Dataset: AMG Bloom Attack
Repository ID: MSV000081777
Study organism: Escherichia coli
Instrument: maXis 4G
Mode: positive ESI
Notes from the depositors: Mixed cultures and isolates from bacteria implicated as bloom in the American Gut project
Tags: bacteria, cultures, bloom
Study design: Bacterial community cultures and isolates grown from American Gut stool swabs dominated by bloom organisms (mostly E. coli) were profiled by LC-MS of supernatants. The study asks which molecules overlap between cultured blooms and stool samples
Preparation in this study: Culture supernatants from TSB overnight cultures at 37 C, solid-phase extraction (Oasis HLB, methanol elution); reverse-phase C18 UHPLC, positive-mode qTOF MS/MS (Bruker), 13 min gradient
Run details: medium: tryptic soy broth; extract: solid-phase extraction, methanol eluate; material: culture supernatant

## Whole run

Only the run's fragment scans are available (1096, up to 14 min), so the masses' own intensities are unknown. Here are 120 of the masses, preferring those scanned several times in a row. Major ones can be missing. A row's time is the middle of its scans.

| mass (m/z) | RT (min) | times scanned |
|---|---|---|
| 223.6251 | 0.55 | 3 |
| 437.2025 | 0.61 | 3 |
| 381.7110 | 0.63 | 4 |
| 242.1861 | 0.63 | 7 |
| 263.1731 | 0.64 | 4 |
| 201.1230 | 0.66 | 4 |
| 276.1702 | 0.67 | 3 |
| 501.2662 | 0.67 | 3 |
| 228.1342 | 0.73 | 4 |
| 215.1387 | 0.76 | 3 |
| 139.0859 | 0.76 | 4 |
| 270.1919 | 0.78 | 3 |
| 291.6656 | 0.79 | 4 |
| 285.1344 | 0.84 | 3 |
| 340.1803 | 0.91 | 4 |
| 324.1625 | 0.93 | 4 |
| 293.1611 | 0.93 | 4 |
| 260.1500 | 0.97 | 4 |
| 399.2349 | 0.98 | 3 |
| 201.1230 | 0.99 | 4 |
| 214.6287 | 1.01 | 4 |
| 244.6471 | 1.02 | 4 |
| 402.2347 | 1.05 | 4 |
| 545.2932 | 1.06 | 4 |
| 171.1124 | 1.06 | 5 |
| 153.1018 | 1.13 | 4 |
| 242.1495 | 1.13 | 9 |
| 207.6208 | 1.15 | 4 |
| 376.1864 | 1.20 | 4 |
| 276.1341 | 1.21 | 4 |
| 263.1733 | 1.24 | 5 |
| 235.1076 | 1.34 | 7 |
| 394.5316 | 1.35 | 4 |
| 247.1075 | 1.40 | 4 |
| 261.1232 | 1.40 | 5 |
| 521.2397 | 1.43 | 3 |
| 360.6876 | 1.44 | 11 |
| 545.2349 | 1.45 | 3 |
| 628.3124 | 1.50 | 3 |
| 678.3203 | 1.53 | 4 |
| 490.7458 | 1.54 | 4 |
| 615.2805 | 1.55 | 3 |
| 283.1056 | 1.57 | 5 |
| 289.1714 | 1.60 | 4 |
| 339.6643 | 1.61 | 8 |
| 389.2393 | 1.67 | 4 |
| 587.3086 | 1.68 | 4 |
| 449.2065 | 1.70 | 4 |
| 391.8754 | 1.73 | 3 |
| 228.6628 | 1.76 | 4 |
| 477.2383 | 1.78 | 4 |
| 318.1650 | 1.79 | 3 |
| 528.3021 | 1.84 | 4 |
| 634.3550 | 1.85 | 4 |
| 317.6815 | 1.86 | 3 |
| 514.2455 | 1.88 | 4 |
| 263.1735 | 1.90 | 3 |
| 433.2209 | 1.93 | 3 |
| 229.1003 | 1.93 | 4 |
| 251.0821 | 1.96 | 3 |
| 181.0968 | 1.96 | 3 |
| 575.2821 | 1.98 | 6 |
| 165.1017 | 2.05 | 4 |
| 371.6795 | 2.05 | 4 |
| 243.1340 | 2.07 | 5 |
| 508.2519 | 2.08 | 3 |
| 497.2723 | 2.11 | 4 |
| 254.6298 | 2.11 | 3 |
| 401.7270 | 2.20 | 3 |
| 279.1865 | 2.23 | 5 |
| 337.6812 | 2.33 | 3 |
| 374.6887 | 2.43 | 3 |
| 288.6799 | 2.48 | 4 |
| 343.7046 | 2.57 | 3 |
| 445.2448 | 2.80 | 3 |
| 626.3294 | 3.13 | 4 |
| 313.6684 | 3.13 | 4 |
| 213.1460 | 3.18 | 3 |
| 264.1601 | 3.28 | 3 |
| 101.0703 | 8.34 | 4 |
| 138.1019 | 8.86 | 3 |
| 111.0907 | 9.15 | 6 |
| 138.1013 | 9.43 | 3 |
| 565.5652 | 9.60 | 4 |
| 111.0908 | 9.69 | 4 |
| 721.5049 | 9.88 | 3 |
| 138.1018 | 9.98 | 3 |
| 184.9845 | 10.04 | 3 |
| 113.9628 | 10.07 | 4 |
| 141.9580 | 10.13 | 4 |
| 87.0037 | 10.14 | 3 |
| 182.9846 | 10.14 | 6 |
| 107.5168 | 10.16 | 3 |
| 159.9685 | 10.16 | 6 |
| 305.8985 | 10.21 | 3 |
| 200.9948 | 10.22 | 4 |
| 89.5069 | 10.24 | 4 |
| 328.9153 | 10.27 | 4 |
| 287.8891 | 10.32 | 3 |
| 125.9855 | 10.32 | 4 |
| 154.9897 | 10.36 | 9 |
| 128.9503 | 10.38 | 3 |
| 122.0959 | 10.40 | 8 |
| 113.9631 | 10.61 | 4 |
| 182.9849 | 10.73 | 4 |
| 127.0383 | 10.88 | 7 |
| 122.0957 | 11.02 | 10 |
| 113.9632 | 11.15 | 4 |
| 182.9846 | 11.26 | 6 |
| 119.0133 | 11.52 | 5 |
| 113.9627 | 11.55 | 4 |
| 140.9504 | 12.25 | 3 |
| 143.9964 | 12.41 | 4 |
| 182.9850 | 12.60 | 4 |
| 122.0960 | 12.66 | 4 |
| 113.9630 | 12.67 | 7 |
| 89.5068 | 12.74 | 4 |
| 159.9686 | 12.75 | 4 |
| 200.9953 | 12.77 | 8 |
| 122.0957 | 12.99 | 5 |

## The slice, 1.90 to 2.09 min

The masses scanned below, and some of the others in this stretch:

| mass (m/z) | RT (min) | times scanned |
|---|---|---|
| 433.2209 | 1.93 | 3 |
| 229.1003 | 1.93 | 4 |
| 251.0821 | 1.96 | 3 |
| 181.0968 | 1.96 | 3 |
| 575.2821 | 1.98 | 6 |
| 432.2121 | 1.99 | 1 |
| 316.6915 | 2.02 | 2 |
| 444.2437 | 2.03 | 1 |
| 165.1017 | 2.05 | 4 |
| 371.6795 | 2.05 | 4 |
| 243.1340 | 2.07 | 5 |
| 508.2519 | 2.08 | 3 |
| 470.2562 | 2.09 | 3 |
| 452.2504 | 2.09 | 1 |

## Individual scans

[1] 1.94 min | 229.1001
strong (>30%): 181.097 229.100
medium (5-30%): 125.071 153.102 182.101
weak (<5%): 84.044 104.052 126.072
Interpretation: [M+H]+ of C10H16N2O2S; a weak lead is cyclo(methionylpropyl), CSCCC1NC(=O)C2CCCN2C1=O or something close to it.
Annotated peaks: 229.100 = C10H17N2O2S+ precursor | 181.097 = C9H13N2O2+ | 153.102 = C8H13N2O+ | 125.071 = C6H9N2O+

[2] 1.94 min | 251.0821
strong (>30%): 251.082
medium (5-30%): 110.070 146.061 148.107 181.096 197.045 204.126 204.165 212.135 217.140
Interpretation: Comes out with scan 1, and together they fit one molecule, C10H16N2O2S, as [M+H]+ there and [M+Na]+ here. The ion is then C10H16N2NaO2S+.

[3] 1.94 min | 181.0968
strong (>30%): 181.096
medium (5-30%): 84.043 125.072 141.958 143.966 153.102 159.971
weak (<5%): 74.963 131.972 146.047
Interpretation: Tentative composition C9H13N2O2+. May be an in-source fragment.
Annotated peaks: 181.096 = C9H13N2O2+ precursor | 153.102 = C8H13N2O+ | 125.072 = C6H9N2O+ | 84.043 = C4H6NO+

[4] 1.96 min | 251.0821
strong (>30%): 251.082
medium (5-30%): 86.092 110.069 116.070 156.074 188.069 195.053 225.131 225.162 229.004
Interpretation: Comes out with scan 1, and together they fit one molecule, C10H16N2O2S, as [M+H]+ there and [M+Na]+ here. So this ion is probably C10H16N2NaO2S+.

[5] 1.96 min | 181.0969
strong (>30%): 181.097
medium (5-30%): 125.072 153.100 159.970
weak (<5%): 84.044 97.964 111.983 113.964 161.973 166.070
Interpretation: Tentative composition C9H13N2O2+. May be an in-source fragment.
Annotated peaks: 181.097 = C9H13N2O2+ precursor | 153.100 = C8H13N2O+ | 125.072 = C6H9N2O+ | 84.044 = C4H6NO+

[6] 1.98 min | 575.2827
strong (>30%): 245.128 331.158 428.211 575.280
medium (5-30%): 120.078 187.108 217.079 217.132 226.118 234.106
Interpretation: Tentative composition C27H39N6O8+.
Annotated peaks: 575.280 = C27H39N6O8+ precursor | 245.128 = C14H17N2O2+ | 226.118 = C10H16N3O3+ | 217.132 = C13H17N2O+ | 187.108 = C8H15N2O3+
Ranked candidates for C27H38N6O8 [M+H]+: NC(=O)CCC(NC(=O)C1CCCN1C(=O)C1CCCN1C(=O)C(N)Cc1ccccc1)C(=O)NC(CO)C(=O)O 29% | not listed 71%

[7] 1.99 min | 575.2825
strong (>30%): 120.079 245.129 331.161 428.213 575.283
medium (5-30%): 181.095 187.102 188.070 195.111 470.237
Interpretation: [M+H]+ of C27H38N6O8; probably NC(=O)CCC(NC(=O)C1CCCN1C(=O)C1CCCN1C(=O)C(N)Cc1ccccc1)C(=O)NC(CO)C(=O)O or a near isomer.
Annotated peaks: 575.283 = C27H39N6O8+ precursor | 470.237 = C24H32N5O5+ | 331.161 = C13H23N4O6+ | 188.070 = C11H10NO2+ | 120.079 = C8H10N+

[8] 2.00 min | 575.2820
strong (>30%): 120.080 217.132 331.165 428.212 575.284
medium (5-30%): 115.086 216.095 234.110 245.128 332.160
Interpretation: [M+H]+ of C27H38N6O8; probably NC(=O)CCC(NC(=O)C1CCCN1C(=O)C1CCCN1C(=O)C(N)Cc1ccccc1)C(=O)NC(CO)C(=O)O or a near isomer. Likely class: Polypeptides.
Annotated peaks: 575.284 = C27H39N6O8+ precursor | 428.212 = C18H30N5O7+ | 332.160 = C17H22N3O4+ | 245.128 = C14H17N2O2+ | 217.132 = C13H17N2O+ | 120.080 = C8H10N+ | 115.086 = C5H11N2O+

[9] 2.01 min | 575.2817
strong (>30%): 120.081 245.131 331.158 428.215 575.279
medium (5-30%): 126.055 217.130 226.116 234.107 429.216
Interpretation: [M+H]+ of C27H38N6O8; probably NC(=O)CCC(NC(=O)C1CCCN1C(=O)C1CCCN1C(=O)C(N)Cc1ccccc1)C(=O)NC(CO)C(=O)O or a near isomer.
Annotated peaks: 575.279 = C27H39N6O8+ precursor | 245.131 = C19H17+ | 234.107 = C8H16N3O5+ | 217.130 = C8H17N4O3+ | 126.055 = C6H8NO2+ | 120.081 = C8H10N+

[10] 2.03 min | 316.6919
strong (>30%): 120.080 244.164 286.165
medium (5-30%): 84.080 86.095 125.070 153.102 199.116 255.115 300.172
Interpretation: Fragments with one fitting formula: 86.095 C5H12N+, 84.080 C5H10N+.

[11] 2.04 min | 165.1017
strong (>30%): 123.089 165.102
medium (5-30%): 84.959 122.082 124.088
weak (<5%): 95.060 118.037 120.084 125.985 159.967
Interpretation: Composition C9H13N2O+; not identified further. A better scan would help confirm this.

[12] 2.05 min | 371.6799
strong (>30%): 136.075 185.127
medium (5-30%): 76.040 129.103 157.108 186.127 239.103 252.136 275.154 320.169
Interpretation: Fragments with one fitting formula: 76.040 C2H6NO2+.

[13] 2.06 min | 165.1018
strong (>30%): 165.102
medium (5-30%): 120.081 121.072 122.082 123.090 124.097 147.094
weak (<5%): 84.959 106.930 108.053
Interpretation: C9H13N2O+; most likely C9H12N2O as [M+H]+. No structure assigned. Likely class: Diazines. A better scan would help confirm this.
Annotated peaks: 165.102 = C9H13N2O+ precursor | 123.090 = C7H11N2+ | 120.081 = C8H10N+

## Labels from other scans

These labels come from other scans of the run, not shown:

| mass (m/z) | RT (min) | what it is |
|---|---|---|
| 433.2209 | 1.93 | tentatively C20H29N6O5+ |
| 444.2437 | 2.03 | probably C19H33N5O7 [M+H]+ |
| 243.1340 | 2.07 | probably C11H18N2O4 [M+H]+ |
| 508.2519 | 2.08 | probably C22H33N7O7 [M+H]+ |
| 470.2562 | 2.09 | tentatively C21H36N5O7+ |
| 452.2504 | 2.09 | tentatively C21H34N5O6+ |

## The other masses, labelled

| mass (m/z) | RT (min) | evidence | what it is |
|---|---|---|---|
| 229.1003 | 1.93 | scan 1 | tentatively cyclo(methionylpropyl) or an isomer, C10H16N2O2S [M+H]+ |
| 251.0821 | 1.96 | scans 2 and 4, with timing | probably [M+Na]+ of the molecule that gives 229.1003 (tentatively cyclo(methionylpropyl) or an isomer) |
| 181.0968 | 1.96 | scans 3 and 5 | tentatively C9H13N2O2+ |
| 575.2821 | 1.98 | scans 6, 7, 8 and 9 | likely NC(=O)CCC(NC(=O)C1CCCN1C(=O)C1CCCN1C(=O)C(N)Cc1ccccc1)C(=O)NC(CO)C(=O)O or an isomer, C27H38N6O8 [M+H]+ |
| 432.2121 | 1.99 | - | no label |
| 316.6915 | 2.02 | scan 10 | no label |
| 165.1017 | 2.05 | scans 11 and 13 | probably C9H12N2O [M+H]+ |
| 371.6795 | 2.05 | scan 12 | no label |

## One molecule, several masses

- At 1.93 min, 2 masses probably come from one molecule, tentatively cyclo(methionylpropyl) or an isomer (C10H16N2O2S): 229.1003 [M+H]+ and 251.0821 [M+Na]+.